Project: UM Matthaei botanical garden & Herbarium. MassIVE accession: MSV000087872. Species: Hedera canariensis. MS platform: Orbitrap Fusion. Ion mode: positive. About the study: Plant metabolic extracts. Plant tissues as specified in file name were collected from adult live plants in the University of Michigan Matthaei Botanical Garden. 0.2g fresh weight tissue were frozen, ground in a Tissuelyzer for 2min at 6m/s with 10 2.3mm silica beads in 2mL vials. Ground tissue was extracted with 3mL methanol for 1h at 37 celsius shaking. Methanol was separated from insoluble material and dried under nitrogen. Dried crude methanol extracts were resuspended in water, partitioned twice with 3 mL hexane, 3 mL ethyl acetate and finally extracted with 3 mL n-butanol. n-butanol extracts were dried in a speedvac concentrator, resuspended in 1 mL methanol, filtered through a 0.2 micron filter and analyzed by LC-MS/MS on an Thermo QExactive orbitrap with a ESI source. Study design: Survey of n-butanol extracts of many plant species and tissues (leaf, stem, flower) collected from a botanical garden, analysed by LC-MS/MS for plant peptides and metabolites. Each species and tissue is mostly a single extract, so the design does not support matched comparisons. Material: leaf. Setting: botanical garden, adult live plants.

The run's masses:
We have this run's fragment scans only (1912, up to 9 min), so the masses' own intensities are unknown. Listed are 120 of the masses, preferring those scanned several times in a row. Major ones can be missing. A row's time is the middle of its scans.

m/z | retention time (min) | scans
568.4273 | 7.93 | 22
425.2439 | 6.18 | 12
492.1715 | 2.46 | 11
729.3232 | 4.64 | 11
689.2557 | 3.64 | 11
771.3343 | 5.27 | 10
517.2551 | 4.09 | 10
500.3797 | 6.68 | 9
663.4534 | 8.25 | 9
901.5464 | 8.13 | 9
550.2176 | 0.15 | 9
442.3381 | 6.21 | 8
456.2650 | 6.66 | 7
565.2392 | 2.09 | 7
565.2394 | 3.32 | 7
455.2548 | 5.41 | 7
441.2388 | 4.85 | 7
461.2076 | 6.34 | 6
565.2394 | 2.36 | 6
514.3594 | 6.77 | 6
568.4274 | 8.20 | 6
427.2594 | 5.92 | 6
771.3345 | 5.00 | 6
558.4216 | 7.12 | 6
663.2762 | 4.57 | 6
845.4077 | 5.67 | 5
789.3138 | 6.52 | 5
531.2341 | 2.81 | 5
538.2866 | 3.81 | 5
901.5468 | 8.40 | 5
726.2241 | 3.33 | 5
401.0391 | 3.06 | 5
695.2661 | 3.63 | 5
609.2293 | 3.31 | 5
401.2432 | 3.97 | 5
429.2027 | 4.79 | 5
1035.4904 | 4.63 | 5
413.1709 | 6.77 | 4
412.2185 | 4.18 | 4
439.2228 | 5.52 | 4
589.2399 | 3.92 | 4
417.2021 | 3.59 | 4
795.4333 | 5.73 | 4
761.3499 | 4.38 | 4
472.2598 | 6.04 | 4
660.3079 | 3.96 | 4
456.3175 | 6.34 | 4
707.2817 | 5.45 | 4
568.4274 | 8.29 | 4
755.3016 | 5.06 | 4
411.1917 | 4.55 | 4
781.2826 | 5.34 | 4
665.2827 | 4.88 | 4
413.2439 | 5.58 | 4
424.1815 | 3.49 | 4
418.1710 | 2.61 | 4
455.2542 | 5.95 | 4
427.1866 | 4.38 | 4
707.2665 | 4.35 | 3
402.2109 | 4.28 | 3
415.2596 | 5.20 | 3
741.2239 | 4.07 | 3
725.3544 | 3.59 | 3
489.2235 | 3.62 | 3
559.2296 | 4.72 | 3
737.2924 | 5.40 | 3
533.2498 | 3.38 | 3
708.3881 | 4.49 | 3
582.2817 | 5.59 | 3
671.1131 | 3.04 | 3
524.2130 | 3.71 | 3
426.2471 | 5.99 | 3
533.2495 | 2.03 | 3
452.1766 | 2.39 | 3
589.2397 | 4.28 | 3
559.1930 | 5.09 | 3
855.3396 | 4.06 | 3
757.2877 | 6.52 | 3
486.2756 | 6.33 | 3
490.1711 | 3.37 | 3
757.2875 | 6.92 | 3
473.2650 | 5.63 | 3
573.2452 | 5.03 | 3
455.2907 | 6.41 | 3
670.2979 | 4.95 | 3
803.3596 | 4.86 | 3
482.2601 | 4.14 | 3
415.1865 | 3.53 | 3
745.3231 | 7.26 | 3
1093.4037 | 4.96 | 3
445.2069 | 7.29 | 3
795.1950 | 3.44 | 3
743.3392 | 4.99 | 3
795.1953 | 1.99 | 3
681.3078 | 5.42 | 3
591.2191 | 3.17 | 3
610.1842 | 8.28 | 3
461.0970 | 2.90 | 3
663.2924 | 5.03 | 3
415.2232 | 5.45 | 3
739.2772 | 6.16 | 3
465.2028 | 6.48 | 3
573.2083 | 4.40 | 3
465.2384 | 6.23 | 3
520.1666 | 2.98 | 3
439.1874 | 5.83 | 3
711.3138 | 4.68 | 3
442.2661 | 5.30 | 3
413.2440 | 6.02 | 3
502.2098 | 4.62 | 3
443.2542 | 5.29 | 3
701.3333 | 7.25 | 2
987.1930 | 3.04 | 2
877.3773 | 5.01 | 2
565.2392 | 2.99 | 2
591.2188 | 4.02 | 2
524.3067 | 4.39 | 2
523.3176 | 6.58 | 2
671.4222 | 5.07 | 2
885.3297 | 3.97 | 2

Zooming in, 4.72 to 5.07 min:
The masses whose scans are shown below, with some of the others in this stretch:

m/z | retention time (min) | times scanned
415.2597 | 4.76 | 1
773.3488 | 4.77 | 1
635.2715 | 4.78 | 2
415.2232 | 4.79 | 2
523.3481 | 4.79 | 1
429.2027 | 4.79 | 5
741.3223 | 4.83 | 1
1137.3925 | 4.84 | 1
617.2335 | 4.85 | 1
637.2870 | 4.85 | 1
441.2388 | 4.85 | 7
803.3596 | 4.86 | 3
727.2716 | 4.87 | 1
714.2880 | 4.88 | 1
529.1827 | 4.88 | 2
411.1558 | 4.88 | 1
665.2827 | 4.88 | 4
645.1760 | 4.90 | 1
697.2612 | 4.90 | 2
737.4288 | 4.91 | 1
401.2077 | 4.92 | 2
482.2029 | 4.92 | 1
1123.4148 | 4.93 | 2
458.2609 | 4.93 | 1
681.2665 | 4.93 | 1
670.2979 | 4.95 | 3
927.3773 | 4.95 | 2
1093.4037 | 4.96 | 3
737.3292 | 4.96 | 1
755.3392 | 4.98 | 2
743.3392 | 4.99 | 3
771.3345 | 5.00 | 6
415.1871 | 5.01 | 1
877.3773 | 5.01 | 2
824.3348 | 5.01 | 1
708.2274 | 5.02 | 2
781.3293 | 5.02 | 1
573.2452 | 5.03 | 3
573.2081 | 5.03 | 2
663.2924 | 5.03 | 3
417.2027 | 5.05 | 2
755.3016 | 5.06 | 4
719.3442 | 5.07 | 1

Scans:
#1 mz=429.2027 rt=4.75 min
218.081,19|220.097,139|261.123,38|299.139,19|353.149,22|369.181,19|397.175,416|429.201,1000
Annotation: [M+H]+ of C23H28N2O6; probably Carapanaubine, COC(=O)C1=COC(C)C2CN3CCC4(C(=O)Nc5cc(OC)c(OC)cc54)C3CC12 or a near isomer. Estimated probability 0.80. Likely class: Indoles and derivatives.
Peaks:
  429.201 = C23H29N2O6+ (precursor)
  397.175 = C22H25N2O5+ (loss of CH4O)
  369.181 = C21H25N2O4+ (loss of C2H4O2)
  353.149 = C20H21N2O4+ (loss of C3H8O2)
  299.139 = C17H19N2O3+
  261.123 = C14H17N2O3+
  220.097 = C12H14NO3+
  218.081 = C12H12NO3+
Candidates for C23H28N2O6 [M+H]+, with the chance of each:
  Carapanaubine, COC(=O)C1=COC(C)C2CN3CCC4(C(=O)Nc5cc(OC)c(OC)cc54)C3CC12: 0.35
  Isomajdine, COC(=O)C1=COC(C)C2CN3CCC4(C(=O)Nc5c4ccc(OC)c5OC)C3CC12: 0.25
  other: 0.40

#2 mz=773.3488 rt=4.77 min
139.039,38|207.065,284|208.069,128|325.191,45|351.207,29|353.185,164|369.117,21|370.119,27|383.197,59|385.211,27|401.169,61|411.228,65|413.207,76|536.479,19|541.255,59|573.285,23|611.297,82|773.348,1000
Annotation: Losses from the precursor: C6H10O5 to 611.297. Small ions: 139.039 C7H7O3+. No confident formula. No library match.

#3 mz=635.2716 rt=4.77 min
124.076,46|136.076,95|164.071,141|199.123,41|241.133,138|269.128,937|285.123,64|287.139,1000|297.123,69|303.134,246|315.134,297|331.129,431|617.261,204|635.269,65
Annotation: C33H39N4O9+; most likely C33H38N4O9 as [M+H]+. No structure assigned. Estimated probability 0.95. Likely class: Tetrapyrroles and derivatives.
Peaks:
  635.269 = C33H39N4O9+ (precursor)
  617.261 = C33H37N4O8+ (loss of H2O)
  331.129 = C17H19N2O5+
  315.134 = C17H19N2O4+
  303.134 = C16H19N2O4+
  297.123 = C17H17N2O3+
  287.139 = C16H19N2O3+
  285.123 = C16H17N2O3+
  269.128 = C16H17N2O2+
  241.133 = C15H17N2O+
  199.123 = C13H15N2+
  164.071 = C9H10NO2+
  136.076 = C8H10NO+
  124.076 = C7H10NO+

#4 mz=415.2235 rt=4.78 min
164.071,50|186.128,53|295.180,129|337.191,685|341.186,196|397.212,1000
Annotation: C23H31N2O5+; most likely C23H30N2O5 as [M+H]+. No structure assigned. Estimated probability 0.99.
Peaks:
  397.212 = C23H29N2O4+ (loss of H2O)
  341.186 = C20H25N2O3+ (loss of C3H6O2)
  337.191 = C21H25N2O2+ (loss of C2H6O3)
  295.180 = C19H23N2O+
  186.128 = C13H16N+
  164.071 = C9H10NO2+
Candidates for C23H30N2O5 [M+H]+, with the chance of each:
  19(S)-Hydroxyconopharyngine, COC(=O)C12CC3CC(C(C)O)C1N(CCc1c2[nH]c2cc(OC)c(OC)cc12)C3: 0.18
  3-hydroxy-conopharyngine, CCC1CC2CC3(C(=O)OC)c4[nH]c5cc(OC)c(OC)cc5c4CCN(C2O)C13: 0.03
  other: 0.79

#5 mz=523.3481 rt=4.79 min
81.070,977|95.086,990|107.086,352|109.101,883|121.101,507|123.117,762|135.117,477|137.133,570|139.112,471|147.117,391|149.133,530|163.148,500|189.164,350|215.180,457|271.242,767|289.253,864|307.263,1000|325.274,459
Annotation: Small ions: 163.148 C12H19+, 149.133 C11H17+, 147.117 C11H15+, 139.112 C9H15O+, 137.133 C10H17+, 135.117 C10H15+, 123.117 C9H15+, 121.101 C9H13+, 109.101 C8H13+, 107.086 C8H11+, 95.086 C7H11+. No confident formula. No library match.

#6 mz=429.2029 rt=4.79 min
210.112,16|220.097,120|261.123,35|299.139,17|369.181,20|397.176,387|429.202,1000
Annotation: [M+H]+ of C23H28N2O6; probably Carapanaubine, COC(=O)C1=COC(C)C2CN3CCC4(C(=O)Nc5cc(OC)c(OC)cc54)C3CC12 or a near isomer. Estimated probability 0.80. Likely class: Indoles and derivatives.
Peaks:
  429.202 = C23H29N2O6+ (precursor)
  397.176 = C22H25N2O5+ (loss of CH4O)
  369.181 = C21H25N2O4+ (loss of C2H4O2)
  299.139 = C17H19N2O3+
  261.123 = C14H17N2O3+
  220.097 = C12H14NO3+
Candidates for C23H28N2O6 [M+H]+, with the chance of each:
  Carapanaubine, COC(=O)C1=COC(C)C2CN3CCC4(C(=O)Nc5cc(OC)c(OC)cc54)C3CC12: 0.35
  Isomajdine, COC(=O)C1=COC(C)C2CN3CCC4(C(=O)Nc5c4ccc(OC)c5OC)C3CC12: 0.25
  other: 0.40

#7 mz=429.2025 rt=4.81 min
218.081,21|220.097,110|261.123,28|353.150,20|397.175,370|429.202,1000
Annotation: [M+H]+ of C23H28N2O6; probably Carapanaubine, COC(=O)C1=COC(C)C2CN3CCC4(C(=O)Nc5cc(OC)c(OC)cc54)C3CC12 or a near isomer. Estimated probability 0.80. Likely class: Indoles and derivatives.
Peaks:
  429.202 = C23H29N2O6+ (precursor)
  397.175 = C22H25N2O5+ (loss of CH4O)
  353.150 = C20H21N2O4+ (loss of C3H8O2)
  261.123 = C14H17N2O3+
  220.097 = C12H14NO3+
  218.081 = C12H12NO3+
Candidates for C23H28N2O6 [M+H]+, with the chance of each:
  Carapanaubine, COC(=O)C1=COC(C)C2CN3CCC4(C(=O)Nc5cc(OC)c(OC)cc54)C3CC12: 0.35
  Isomajdine, COC(=O)C1=COC(C)C2CN3CCC4(C(=O)Nc5c4ccc(OC)c5OC)C3CC12: 0.25
  other: 0.40

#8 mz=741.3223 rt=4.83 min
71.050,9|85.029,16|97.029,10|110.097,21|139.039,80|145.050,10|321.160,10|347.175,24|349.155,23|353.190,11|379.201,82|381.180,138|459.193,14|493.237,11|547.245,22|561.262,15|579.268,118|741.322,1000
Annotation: Small ions: 145.050 C6H9O4+, 139.039 C7H7O3+, 97.029 C5H5O2+. No confident formula. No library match.

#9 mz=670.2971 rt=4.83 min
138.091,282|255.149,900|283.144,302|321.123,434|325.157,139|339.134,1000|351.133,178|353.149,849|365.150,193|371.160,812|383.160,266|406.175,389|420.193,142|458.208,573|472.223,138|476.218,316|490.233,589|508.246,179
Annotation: Losses from the precursor: C6H12O6 to 490.233. Small ions: 138.091 C8H12NO+. Ranked ion formulas (unconfirmed): C34H44N3O11+ 0.18. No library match.

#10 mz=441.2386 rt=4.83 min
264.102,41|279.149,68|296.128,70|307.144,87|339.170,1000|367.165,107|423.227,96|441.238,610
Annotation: The ion is C25H33N2O5+. Estimated probability 0.99.
Peaks:
  441.238 = C25H33N2O5+ (precursor)
  423.227 = C25H31N2O4+ (loss of H2O)
  367.165 = C21H23N2O4+ (loss of C4H10O)
  339.170 = C20H23N2O3+
  307.144 = C19H19N2O2+
  296.128 = C18H18NO3+
  279.149 = C18H19N2O+
  264.102 = C17H14NO2+

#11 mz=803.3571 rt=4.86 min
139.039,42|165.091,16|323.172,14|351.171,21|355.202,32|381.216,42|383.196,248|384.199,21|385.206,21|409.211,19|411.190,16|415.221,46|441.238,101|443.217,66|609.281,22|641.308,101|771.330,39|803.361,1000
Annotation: Losses from the precursor: CH4O to 771.330. Small ions: 165.091 C10H13O2+, 139.039 C7H7O3+. No confident formula. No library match.

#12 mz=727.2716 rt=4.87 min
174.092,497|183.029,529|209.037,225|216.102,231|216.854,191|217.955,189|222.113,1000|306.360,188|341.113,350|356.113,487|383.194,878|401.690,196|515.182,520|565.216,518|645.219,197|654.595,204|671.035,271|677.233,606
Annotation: Tentative composition C36H43N2O14+. A better scan would help confirm this. Estimated probability 0.77.
Peaks:
  677.233 = C35H37N2O12+
  645.219 = C32H37O14+ (loss of C4H6N2)
  565.216 = C27H35NO12+•
  515.182 = C29H27N2O7+
  383.194 = C19H29NO7+•
  356.113 = C19H18NO6+
  341.113 = C18H17N2O5+
  222.113 = C12H16NO3+
  216.102 = C13H14NO2+
  183.029 = C8H7O5+
  174.092 = C11H12NO+

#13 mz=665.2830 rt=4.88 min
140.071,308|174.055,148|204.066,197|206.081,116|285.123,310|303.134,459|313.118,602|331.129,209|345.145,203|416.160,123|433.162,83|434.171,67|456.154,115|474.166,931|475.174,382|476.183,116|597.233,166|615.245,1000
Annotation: Tentative composition C34H41N4O10+. Estimated probability 0.56.
Peaks:
  615.245 = C33H35N4O8+
  597.233 = C33H33N4O7+
  476.183 = C26H26N3O6+
  475.174 = C26H25N3O6+•
  474.166 = C26H24N3O6+
  456.154 = C23H24N2O8+•
  434.171 = C24H24N3O5+
  345.145 = C18H21N2O5+
  331.129 = C17H19N2O5+
  313.118 = C17H17N2O4+
  303.134 = C16H19N2O4+
  285.123 = C16H17N2O3+
  206.081 = C11H12NO3+
  204.066 = C11H10NO3+
  174.055 = C10H8NO2+
  140.071 = C7H10NO2+

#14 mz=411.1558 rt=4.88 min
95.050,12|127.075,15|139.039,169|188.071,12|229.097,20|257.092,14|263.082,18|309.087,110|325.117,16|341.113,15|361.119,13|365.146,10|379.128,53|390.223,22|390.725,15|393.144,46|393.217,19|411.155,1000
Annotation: Tentative composition C22H23N2O6+. Estimated probability 0.63.
Peaks:
  411.155 = C22H23N2O6+ (precursor)
  393.144 = C22H21N2O5+ (loss of H2O)
  379.128 = C21H19N2O5+ (loss of CH4O)
  361.119 = C21H17N2O4+
  341.113 = C18H17N2O5+ (loss of C4H6O)
  309.087 = C17H13N2O4+
  263.082 = C16H11N2O2+
  257.092 = C14H13N2O3+
  229.097 = C13H13N2O2+
  188.071 = C11H10NO2+
  139.039 = C7H7O3+
  127.075 = C7H11O2+
  95.050 = C6H7O+

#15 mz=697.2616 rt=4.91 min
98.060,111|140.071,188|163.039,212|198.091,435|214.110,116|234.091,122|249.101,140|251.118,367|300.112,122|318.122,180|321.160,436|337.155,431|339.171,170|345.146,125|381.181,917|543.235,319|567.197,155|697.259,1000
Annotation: Tentative composition C35H41N2O13+. Estimated probability 0.63.
Peaks:
  697.259 = C35H41N2O13+ (precursor)
  567.197 = C29H31N2O10+
  543.235 = C28H35N2O9+
  381.181 = C22H25N2O4+
  345.146 = C18H21N2O5+
  339.171 = C20H23N2O3+
  337.155 = C20H21N2O3+
  321.160 = C20H21N2O2+
  318.122 = C16H18N2O5+•
  251.118 = C16H15N2O+
  234.091 = C16H12NO+
  214.110 = C13H14N2O+•
  198.091 = C13H12NO+
  163.039 = C9H7O3+
  140.071 = C7H10NO2+
  98.060 = C5H8NO+

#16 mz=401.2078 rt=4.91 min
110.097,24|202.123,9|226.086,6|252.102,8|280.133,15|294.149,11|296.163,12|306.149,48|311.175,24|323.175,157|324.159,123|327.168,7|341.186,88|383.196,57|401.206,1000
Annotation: C22H29N2O5+; most likely C22H28N2O5 as [M+H]+. No structure assigned. Estimated probability 0.91.
Peaks:
  401.206 = C22H29N2O5+ (precursor)
  383.196 = C22H27N2O4+ (loss of H2O)
  341.186 = C20H25N2O3+ (loss of C2H4O2)
  324.159 = C20H22NO3+ (loss of C2H7NO2)
  323.175 = C20H23N2O2+ (loss of C2H6O3)
  311.175 = C19H23N2O2+ (loss of C3H6O3)
  306.149 = C20H20NO2+
  294.149 = C19H20NO2+
  280.133 = C18H18NO2+
  252.102 = C16H14NO2+
  226.086 = C14H12NO2+
  202.123 = C13H16NO+
  110.097 = C7H12N+

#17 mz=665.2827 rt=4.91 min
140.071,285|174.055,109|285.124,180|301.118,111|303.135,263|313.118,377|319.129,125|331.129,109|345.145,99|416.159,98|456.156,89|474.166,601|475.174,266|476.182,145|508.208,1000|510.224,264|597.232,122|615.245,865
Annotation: Tentative composition C34H41N4O10+. Estimated probability 0.56.
Peaks:
  615.245 = C33H35N4O8+
  597.232 = C30H35N3O10+•
  510.224 = C27H32N3O7+
  508.208 = C27H30N3O7+
  476.182 = C26H26N3O6+
  474.166 = C26H24N3O6+
  456.156 = C26H22N3O5+
  345.145 = C18H21N2O5+
  331.129 = C17H19N2O5+
  319.129 = C16H19N2O5+
  313.118 = C17H17N2O4+
  303.135 = C16H19N2O4+
  301.118 = C16H17N2O4+
  285.124 = C16H17N2O3+
  174.055 = C10H8NO2+
  140.071 = C7H10NO2+

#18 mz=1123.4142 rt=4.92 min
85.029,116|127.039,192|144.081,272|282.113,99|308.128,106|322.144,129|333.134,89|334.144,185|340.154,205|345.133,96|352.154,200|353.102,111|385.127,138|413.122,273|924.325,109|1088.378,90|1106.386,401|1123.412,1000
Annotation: Losses from the precursor: NH3 to 1106.386, H2O + NH3 to 1088.378. Small ions: 144.081 C10H10N+, 127.039 C6H7O3+, 85.029 C4H5O2+. No confident formula. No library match.

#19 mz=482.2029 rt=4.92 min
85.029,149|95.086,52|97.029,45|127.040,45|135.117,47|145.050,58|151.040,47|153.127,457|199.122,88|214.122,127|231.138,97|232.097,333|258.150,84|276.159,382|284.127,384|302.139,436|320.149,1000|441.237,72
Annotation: C23H32NO10+; most likely C23H31NO10 as [M+H]+. No structure assigned. Estimated probability 0.95. Likely class: Prenol lipids.
Peaks:
  320.149 = C17H22NO5+
  302.139 = C17H20NO4+
  276.159 = C16H22NO3+
  258.150 = C16H20NO2+
  232.097 = C13H14NO3+
  231.138 = C15H19O2+
  214.122 = C14H16NO+
  153.127 = C10H17O+
  151.040 = C8H7O3+
  145.050 = C6H9O4+
  135.117 = C10H15+
  127.040 = C6H7O3+
  97.029 = C5H5O2+
  95.086 = C7H11+
  85.029 = C4H5O2+
Candidates for C23H31NO10 [M+H]+, with the chance of each:
  C=CC1C(OC2OC(CO)C(O)C(O)C2O)OC=C(C(=O)O)C1C=CC1=CC=CN(CCO)C1: 0.48
  other: 0.52

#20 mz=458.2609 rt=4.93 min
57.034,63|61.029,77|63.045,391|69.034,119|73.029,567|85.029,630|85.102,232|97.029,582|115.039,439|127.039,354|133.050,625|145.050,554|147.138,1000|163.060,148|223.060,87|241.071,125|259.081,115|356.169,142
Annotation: C19H40NO11+; most likely C19H36O11 as [M+NH4]+. No structure assigned. Estimated probability 0.96.
Peaks:
  241.071 = C11H13O6+
  223.060 = C11H11O5+
  163.060 = C6H11O5+
  147.138 = C8H19O2+
  145.050 = C6H9O4+
  133.050 = C5H9O4+
  127.039 = C6H7O3+
  115.039 = C5H7O3+
  97.029 = C5H5O2+
  85.102 = C6H13+
  85.029 = C4H5O2+
  73.029 = C3H5O2+
  69.034 = C4H5O+
  63.045 = C2H7O2+
  61.029 = C2H5O2+
  57.034 = C3H5O+
Candidates for C19H36O11 [M+NH4]+, with the chance of each:
  CCCCCCOCCOC1OC(COC2OCC(O)C(O)C2O)C(O)C(O)C1O (in silico): 0.10
  other: 0.90

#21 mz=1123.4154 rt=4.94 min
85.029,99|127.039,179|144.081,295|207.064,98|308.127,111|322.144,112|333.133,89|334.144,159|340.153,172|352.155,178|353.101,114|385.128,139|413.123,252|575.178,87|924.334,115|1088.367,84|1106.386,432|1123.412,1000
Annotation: Small ions: 144.081 C10H10N+, 127.039 C6H7O3+, 85.029 C4H5O2+. No confident formula. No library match.

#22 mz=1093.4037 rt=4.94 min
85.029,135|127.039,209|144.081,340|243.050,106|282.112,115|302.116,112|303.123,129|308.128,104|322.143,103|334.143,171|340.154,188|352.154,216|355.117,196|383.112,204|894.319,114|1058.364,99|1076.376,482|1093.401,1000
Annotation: Losses from the precursor: NH3 to 1076.376. Small ions: 144.081 C10H10N+, 127.039 C6H7O3+, 85.029 C4H5O2+. No confident formula. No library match.

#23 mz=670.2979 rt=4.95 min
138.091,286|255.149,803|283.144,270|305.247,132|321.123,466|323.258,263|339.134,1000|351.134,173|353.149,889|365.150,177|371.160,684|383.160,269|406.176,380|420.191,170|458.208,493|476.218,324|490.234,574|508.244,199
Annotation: Losses from the precursor: C6H12O6 to 490.234. Small ions: 138.091 C8H12NO+. Ranked ion formulas (unconfirmed): C34H44N3O11+ 0.12. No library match.

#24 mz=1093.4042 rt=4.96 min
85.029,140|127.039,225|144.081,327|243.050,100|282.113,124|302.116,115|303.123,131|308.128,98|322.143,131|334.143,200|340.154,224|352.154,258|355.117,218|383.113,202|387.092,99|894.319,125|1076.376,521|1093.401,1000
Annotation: Losses from the precursor: NH3 to 1076.376. Small ions: 144.081 C10H10N+, 127.039 C6H7O3+, 85.029 C4H5O2+. No confident formula. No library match.

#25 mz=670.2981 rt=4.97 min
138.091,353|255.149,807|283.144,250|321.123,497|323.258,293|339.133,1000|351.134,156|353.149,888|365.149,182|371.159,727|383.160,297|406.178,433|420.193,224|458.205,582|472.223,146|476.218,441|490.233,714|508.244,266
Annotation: Small ions: 138.091 C8H12NO+. No confident formula. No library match.

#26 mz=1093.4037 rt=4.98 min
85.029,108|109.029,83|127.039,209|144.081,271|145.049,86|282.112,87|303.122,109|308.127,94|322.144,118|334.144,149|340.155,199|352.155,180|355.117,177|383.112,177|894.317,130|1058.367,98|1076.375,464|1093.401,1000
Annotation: Losses from the precursor: NH3 to 1076.375, H2O + NH3 to 1058.367. Small ions: 145.049 C6H9O4+, 144.081 C10H10N+, 127.039 C6H7O3+, 109.029 C6H5O2+, 85.029 C4H5O2+. No confident formula. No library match.

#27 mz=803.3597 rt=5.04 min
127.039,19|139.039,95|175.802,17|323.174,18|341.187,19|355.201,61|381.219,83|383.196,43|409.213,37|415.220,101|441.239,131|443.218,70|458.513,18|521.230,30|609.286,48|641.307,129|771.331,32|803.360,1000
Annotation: Losses from the precursor: C6H10O5 to 641.307. Small ions: 139.039 C7H7O3+, 127.039 C6H7O3+. No confident formula. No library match.

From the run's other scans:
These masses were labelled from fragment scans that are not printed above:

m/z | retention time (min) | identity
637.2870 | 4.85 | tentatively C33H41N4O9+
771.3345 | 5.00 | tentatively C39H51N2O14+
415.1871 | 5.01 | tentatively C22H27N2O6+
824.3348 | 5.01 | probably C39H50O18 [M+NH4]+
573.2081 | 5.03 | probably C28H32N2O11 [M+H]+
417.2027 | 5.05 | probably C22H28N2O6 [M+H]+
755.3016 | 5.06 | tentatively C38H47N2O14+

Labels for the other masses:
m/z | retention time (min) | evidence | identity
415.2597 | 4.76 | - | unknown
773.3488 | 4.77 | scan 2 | unknown
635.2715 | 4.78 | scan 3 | probably C33H38N4O9 [M+H]+
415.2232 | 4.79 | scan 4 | probably C23H30N2O5 [M+H]+
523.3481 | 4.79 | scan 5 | unknown
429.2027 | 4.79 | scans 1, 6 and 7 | likely Carapanaubine or an isomer, C23H28N2O6 [M+H]+
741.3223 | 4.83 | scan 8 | unknown
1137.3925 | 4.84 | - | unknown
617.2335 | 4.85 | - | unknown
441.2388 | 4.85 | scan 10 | C25H33N2O5+
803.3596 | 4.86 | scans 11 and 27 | unknown
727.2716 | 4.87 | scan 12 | tentatively C36H43N2O14+
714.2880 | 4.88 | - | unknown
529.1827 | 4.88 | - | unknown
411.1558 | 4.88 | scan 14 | tentatively C22H23N2O6+
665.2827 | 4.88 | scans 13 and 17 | tentatively C34H41N4O10+
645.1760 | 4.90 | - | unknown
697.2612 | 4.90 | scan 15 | tentatively C35H41N2O13+
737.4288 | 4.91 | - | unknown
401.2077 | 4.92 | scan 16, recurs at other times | probably C22H28N2O5 [M+H]+ (perhaps background, or a peak's tail)
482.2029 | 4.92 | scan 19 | probably C23H31NO10 [M+H]+
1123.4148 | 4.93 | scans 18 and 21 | unknown
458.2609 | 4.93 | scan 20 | probably C19H36O11 [M+NH4]+
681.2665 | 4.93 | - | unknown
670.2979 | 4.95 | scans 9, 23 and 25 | unknown
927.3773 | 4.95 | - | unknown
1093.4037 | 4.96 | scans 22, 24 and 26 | unknown
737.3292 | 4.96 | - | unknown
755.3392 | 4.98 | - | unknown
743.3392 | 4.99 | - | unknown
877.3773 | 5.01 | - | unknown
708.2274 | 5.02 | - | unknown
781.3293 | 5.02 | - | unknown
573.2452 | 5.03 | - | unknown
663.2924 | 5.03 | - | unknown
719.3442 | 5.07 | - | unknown